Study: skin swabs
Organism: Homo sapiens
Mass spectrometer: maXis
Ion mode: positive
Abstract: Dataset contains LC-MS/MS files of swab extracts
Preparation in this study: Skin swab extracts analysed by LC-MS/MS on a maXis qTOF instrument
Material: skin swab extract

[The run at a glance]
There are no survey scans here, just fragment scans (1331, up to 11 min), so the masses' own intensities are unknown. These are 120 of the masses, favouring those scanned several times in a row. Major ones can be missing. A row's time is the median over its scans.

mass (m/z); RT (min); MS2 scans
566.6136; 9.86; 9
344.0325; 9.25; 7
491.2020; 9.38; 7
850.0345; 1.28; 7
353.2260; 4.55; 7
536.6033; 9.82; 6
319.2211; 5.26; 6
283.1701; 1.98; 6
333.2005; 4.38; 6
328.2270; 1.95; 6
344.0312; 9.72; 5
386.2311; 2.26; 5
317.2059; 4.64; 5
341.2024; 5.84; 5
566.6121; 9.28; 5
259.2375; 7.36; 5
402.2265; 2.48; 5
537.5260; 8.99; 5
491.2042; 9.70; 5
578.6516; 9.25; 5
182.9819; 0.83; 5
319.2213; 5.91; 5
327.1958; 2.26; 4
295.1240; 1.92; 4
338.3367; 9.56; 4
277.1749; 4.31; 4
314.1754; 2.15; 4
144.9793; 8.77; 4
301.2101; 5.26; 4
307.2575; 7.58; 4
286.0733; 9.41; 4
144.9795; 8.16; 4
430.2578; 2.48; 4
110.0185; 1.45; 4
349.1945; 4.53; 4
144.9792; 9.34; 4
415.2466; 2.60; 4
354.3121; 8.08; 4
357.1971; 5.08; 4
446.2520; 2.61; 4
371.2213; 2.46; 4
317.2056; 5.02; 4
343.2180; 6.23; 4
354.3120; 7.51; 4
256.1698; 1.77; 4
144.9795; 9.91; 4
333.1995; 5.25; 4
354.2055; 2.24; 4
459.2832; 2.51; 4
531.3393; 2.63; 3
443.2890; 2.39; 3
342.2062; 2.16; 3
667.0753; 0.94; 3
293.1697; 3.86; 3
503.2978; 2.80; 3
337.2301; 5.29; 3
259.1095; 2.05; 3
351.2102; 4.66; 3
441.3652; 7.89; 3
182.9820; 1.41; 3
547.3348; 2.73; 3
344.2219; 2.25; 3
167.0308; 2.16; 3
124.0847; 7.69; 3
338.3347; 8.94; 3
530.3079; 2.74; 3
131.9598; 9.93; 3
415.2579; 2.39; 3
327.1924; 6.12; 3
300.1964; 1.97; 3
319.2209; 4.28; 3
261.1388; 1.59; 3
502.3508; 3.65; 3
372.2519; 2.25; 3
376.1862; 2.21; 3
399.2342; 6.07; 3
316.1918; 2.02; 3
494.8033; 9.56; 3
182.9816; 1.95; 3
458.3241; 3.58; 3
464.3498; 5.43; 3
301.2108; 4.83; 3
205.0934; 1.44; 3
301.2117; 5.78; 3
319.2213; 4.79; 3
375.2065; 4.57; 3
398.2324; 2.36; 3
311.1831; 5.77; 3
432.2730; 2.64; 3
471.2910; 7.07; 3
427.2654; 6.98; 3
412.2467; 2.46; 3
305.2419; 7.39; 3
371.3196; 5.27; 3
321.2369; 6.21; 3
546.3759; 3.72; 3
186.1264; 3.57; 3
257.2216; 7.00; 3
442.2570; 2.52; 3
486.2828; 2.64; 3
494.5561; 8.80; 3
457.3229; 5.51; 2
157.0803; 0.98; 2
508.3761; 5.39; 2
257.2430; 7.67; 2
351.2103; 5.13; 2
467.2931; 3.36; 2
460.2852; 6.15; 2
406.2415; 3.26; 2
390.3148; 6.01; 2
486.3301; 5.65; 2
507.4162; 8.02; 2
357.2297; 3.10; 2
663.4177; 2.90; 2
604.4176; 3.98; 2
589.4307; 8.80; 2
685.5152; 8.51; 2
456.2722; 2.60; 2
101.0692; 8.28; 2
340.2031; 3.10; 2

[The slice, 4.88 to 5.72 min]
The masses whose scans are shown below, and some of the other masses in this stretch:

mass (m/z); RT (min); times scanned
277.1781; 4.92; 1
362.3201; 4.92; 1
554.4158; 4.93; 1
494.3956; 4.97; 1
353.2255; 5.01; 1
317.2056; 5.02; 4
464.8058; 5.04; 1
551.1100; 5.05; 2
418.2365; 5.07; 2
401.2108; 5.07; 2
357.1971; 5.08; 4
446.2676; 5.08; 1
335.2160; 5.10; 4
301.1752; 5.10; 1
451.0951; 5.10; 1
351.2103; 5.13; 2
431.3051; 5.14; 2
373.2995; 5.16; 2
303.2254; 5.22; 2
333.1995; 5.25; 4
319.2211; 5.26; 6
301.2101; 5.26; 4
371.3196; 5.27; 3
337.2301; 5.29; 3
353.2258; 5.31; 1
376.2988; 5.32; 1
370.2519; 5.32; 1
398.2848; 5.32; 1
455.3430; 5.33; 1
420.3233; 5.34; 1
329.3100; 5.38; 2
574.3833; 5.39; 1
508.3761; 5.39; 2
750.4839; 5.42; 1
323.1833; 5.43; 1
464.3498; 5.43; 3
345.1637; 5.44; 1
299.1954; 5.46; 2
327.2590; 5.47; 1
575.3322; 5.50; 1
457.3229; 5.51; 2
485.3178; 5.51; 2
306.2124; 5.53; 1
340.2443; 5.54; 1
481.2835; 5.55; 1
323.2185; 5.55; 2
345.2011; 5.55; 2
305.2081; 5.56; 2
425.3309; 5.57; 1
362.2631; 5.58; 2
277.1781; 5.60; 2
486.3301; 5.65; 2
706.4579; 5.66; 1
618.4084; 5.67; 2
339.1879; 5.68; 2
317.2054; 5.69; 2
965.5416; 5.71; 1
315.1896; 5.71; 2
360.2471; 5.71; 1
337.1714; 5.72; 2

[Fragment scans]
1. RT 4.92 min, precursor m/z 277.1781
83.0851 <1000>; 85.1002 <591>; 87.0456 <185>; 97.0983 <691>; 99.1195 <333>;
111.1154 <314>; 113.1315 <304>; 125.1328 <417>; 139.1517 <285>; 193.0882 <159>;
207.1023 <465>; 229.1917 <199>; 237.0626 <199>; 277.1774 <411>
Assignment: Best ion formula, uncertain: C17H25O3+. This scan alone may not settle the call.
Chance of each structure for C17H24O3 [M+H]+: 0.13 cyclandelate, CC1CC(OC(=O)C(O)c2ccccc2)CC(C)(C)C1; 0.87 something else
Assigned peaks: 83.0851 C6H11+ (C11H14O3 lost); 85.1002 C6H13+ (C11H12O3 lost); 87.0456 C4H7O2+ (C13H18O lost); 111.1154 C8H15+ (C9H10O3 lost); 113.1315 C8H17+ (C9H8O3 lost); 125.1328 C9H17+ (C8H8O3 lost); 207.1023 C12H15O3+ (C5H10 lost); 277.1774 precursor

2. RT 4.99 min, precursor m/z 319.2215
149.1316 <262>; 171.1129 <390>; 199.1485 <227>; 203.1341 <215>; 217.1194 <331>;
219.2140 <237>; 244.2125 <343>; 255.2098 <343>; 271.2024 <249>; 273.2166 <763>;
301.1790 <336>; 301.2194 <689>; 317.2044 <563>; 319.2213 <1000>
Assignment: Best ion formula, uncertain: C20H29O3+. The selected precursor is its M+2 isotope peak.

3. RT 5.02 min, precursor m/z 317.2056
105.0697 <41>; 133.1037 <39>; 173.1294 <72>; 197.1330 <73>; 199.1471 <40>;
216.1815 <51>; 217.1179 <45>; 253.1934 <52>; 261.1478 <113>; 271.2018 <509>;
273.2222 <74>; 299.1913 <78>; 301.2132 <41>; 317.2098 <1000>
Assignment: Best ion formula, uncertain: C15H29N2O5+. This spectrum alone may not be enough to confirm it.
Assigned peaks: 105.0697 C8H9+; 173.1294 C8H17N2O2+ (C7H12O3 lost); 217.1179 C9H17N2O4+ (C6H12O lost); 253.1934 C14H25N2O2+ (CH2O2 + H2O lost); 271.2018 C14H27N2O3+ (CH2O2 lost); 317.2098 precursor

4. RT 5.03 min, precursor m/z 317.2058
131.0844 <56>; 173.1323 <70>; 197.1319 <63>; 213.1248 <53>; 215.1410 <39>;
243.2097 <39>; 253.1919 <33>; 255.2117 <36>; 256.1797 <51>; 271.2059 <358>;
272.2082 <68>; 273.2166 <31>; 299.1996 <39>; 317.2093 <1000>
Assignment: Best ion formula, uncertain: C18H30NaO3+. This spectrum alone may not be enough to confirm it.
Assigned peaks: 173.1323 C13H17+; 271.2059 C17H28NaO+ (CH2O2 lost); 273.2166 C17H30NaO+ (CO2 lost); 299.1996 C18H28NaO2+ (H2O lost); 317.2093 precursor

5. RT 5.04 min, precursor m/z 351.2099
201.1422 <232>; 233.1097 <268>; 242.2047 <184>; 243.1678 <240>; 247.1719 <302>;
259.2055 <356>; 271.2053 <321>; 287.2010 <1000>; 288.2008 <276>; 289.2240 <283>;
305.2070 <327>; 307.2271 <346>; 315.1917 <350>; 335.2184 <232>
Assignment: Losses from the precursor: CH2O2 to 305.2070. Candidate ion formulas, none certain: C19H31N2O2S+ 0.41.

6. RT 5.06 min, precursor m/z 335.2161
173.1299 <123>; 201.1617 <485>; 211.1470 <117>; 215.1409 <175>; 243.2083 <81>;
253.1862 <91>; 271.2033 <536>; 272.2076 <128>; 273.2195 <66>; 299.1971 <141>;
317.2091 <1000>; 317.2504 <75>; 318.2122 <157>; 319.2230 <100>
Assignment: Best ion formula, uncertain: C15H31N2O6+. This ion alone may not settle the call.
Assigned peaks: 173.1299 C8H17N2O2+ (C7H14O4 lost); 201.1617 C10H21N2O2+ (C5H10O4 lost); 215.1409 C10H19N2O3+ (C5H12O3 lost); 243.2083 C13H27N2O2+ (C2H4O4 lost); 271.2033 C14H27N2O3+ (CH2O2 + H2O lost); 273.2195 C14H29N2O3+ (CH2O3 lost); 299.1971 C15H27N2O4+ (2 H2O lost); 317.2091 C15H29N2O5+ (H2O lost)

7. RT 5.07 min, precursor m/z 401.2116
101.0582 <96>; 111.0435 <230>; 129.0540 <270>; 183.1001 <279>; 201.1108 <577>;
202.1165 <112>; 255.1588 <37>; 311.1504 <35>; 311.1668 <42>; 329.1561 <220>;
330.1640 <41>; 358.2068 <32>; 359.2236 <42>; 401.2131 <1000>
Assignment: The ion is C20H33O8+. Likely class: Carboxylic acids and derivatives.
Assigned peaks: 101.0582 C5H9O2+; 111.0435 C6H7O2+; 129.0540 C6H9O3+; 183.1001 C10H15O3+; 201.1108 C10H17O4+; 255.1588 C14H23O4+ (C6H10O4 lost); 311.1504 C16H23O6+ (C4H10O2 lost); 329.1561 C16H25O7+ (C4H8O lost); 401.2131 precursor

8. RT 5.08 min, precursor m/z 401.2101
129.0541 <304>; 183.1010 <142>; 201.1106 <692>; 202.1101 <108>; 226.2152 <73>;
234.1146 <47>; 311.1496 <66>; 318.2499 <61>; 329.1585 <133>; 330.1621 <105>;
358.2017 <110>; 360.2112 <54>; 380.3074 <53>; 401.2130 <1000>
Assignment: Best ion formula, uncertain: C22H34KO4+. This ion alone may not settle the call.
Assigned peaks: 129.0541 C6H9O3+; 183.1010 C10H15O3+; 201.1106 C10H17O4+; 401.2130 precursor

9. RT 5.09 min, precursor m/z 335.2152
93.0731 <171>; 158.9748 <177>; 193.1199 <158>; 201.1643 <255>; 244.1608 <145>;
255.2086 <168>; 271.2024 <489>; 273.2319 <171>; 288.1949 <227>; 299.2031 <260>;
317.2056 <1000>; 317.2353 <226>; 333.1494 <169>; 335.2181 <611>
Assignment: Best ion formula, uncertain: C15H31N2O6+. This ion alone may not settle the call.

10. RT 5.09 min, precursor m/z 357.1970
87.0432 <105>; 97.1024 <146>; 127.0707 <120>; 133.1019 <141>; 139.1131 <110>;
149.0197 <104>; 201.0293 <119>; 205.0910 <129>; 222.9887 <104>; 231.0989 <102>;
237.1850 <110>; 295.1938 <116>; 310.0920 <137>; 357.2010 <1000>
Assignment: By mass alone: 97.1024 C7H13+, 87.0432 C4H7O2+.

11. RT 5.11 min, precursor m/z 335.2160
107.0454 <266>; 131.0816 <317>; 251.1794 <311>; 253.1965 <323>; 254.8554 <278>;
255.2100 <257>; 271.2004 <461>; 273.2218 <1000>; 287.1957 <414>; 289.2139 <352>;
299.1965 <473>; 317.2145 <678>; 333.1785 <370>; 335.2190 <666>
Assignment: Losses from the precursor: 2 H2O to 299.1965, CH2O2 + H2O to 271.2004.

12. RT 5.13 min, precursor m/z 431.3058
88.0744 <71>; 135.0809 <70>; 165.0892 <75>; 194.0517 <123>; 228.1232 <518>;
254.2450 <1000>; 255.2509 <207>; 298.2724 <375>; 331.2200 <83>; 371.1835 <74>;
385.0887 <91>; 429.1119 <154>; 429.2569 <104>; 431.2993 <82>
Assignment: Likely formula C22H42N2O6 ([M+H]+, ion C22H43N2O6+). This scan alone may not settle the call.
Chance of each structure for C22H42N2O6 [M+H]+: 0.41 CCCCCCCCCCCCCC(=O)N(CCO)CCN(CC(=O)O)CC(=O)O; 0.59 something else
Assigned peaks: 88.0744 C4H10NO+; 135.0809 C9H11O+; 165.0892 C10H13O2+; 228.1232 C11H18NO4+; 254.2450 C16H32NO+ (C6H11NO5 lost); 298.2724 C18H36NO2+ (C4H7NO4 lost); 331.2200 C16H31N2O5+ (C6H12O lost)

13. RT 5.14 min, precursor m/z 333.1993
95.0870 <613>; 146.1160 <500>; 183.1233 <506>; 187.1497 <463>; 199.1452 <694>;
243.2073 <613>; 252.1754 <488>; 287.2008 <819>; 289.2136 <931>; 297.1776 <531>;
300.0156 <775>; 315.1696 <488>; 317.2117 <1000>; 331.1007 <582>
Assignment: Losses from the precursor: 2 H2O to 297.1776. By mass alone: 95.0870 C7H11+.

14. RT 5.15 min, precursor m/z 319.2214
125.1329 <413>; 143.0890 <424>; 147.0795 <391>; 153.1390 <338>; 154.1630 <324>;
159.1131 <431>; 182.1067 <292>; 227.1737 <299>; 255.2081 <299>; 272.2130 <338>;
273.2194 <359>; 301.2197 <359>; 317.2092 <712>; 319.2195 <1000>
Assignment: Best ion formula, uncertain: C20H29O3+. The selected precursor is its M+2 isotope peak.

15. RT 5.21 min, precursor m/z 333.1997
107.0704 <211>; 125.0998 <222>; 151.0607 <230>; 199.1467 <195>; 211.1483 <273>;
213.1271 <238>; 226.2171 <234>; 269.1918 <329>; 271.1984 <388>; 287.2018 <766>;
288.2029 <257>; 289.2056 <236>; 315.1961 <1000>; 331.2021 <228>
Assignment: Unassigned.

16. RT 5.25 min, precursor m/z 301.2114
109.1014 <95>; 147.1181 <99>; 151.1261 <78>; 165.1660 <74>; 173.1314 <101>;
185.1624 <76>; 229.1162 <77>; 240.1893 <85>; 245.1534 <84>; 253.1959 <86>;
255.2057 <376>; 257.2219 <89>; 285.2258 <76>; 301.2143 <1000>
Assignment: Losses from the precursor: CO2 to 257.2219, CH2O2 to 255.2057. Candidate ion formulas, none certain: C15H29N2O4+ 0.55. If right, neutral C15H28N2O4, [M+H]+. If C15H29N2O4+: assigned ions: 257.2219 C14H29N2O2+, 255.2057 C14H27N2O2+, 229.1162 C10H17N2O4+, 185.1624 C10H21N2O+, 173.1314 C13H17+, 147.1181 C11H15+, 109.1014 C8H13+.

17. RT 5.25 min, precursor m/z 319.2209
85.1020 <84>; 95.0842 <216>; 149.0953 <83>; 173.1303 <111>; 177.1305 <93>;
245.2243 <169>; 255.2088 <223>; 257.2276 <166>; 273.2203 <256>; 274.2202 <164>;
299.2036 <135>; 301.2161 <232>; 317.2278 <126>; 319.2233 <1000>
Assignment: Best ion formula, uncertain: C20H29O3+. The selected precursor is its M+2 isotope peak.

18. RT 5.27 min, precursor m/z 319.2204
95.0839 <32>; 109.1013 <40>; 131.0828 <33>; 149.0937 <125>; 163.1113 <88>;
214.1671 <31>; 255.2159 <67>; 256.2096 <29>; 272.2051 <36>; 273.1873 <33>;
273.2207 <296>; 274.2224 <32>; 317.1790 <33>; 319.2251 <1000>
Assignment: Best ion formula, uncertain: C20H29O3+. The selected precursor is its M+2 isotope peak.

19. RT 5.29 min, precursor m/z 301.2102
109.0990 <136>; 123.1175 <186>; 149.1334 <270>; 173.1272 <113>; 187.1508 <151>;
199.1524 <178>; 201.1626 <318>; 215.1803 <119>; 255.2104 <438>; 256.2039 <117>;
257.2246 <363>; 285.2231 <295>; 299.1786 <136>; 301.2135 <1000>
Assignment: Best ion formula, uncertain: C20H27O2+. The selected precursor is its M+2 isotope peak.

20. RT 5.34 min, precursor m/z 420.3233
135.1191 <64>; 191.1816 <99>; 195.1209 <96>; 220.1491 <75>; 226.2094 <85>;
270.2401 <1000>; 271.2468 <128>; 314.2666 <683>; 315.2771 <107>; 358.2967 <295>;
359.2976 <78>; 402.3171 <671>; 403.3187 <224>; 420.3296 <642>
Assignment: Candidate ion formulas, none certain: C22H47NO4P+ 0.11.

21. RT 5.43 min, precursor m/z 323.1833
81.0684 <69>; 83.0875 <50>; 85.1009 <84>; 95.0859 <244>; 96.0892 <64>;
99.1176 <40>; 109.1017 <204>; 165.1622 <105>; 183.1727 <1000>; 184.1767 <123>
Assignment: By mass alone: 109.1017 C8H13+, 95.0859 C7H11+, 85.1009 C6H13+. Candidate ion formulas, none certain: C16H28NaO5+ 0.09.

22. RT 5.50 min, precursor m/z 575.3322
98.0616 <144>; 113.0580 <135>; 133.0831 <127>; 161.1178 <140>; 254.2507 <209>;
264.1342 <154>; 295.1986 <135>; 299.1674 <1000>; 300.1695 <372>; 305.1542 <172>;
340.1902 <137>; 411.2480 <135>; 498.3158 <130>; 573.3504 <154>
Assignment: By mass alone: 98.0616 C5H8NO+.

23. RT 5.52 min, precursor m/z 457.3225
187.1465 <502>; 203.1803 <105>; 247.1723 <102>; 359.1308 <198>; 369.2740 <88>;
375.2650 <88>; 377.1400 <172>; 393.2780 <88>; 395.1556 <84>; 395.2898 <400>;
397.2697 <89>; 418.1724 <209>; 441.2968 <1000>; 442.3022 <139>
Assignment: Candidate ion formulas, none certain: C24H45N2O6+ 0.11.

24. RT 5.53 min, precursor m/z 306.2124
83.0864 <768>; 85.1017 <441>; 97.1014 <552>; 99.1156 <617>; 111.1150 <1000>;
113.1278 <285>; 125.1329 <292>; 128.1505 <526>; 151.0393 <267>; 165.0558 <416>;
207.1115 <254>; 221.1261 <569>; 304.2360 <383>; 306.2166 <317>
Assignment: By mass alone: 125.1329 C9H17+, 111.1150 C8H15+, 99.1156 C7H15+, 97.1014 C7H13+, 85.1017 C6H13+, 83.0864 C6H11+.

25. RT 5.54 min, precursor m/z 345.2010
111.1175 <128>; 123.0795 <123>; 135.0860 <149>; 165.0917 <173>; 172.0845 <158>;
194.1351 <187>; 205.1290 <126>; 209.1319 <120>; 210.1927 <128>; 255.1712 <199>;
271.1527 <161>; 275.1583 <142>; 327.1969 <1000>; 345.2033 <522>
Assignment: By mass alone: 111.1175 C8H15+.

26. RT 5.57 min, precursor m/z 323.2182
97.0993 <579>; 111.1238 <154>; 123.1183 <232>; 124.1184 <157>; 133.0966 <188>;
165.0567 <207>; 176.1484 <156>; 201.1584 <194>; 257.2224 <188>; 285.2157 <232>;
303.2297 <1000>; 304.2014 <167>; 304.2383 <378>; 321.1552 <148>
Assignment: By mass alone: 123.1183 C9H15+, 97.0993 C7H13+.

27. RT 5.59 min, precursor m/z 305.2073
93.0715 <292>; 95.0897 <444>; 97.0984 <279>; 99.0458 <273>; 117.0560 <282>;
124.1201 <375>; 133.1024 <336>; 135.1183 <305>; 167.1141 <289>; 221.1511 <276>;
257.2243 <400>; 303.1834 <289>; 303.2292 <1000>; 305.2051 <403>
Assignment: By mass alone: 135.1183 C10H15+, 99.0458 C5H7O2+, 93.0715 C7H9+.

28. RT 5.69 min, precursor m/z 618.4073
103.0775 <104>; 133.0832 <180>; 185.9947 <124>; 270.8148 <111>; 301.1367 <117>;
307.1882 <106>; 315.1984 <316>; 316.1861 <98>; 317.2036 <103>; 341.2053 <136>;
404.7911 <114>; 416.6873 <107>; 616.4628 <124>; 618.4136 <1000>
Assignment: Not annotated.

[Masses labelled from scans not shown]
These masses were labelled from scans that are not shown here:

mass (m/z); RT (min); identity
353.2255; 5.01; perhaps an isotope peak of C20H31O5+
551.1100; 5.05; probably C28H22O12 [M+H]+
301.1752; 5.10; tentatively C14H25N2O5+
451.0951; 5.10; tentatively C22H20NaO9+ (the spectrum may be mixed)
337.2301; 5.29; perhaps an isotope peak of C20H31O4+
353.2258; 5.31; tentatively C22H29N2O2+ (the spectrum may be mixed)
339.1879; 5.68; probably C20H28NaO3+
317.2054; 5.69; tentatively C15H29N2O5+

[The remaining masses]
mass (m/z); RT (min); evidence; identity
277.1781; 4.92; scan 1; tentatively C17H25O3+
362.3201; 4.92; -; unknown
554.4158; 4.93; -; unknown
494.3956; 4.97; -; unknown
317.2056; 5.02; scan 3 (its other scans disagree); tentatively C15H29N2O5+
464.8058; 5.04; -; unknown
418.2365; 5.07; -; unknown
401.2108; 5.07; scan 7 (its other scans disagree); C20H33O8+
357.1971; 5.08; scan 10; unknown
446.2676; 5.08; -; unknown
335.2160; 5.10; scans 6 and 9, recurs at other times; tentatively C15H31N2O6+ (perhaps background, or a peak's tail)
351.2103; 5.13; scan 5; unknown
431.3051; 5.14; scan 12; probably C22H42N2O6 [M+H]+
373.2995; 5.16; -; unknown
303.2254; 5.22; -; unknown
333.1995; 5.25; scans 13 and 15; unknown
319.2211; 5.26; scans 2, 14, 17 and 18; perhaps an isotope peak of C20H29O3+
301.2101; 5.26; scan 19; perhaps an isotope peak of C20H27O2+
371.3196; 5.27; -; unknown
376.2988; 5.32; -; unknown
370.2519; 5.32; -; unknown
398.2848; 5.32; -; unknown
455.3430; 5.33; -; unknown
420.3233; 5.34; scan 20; unknown
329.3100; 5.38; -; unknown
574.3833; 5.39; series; likely an ethoxylated polymer, one of a series 44.026 Da apart in neutral mass
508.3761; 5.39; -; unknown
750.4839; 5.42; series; likely an ethoxylated polymer, one of a series 44.026 Da apart in neutral mass
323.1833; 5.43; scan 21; unknown
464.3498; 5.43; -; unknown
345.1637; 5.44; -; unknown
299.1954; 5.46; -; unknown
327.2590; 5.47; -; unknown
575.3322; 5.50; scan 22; unknown
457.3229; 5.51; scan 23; unknown
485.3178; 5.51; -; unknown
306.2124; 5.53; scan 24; unknown
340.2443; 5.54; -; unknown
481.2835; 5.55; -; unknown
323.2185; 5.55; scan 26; unknown
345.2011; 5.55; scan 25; unknown
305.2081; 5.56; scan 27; unknown
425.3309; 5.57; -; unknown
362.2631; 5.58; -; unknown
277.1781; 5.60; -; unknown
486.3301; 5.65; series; likely an ethoxylated polymer, one of a series 44.026 Da apart in neutral mass
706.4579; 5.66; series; likely an ethoxylated polymer, one of a series 44.026 Da apart in neutral mass
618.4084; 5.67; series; likely an ethoxylated polymer, one of a series 44.026 Da apart in neutral mass
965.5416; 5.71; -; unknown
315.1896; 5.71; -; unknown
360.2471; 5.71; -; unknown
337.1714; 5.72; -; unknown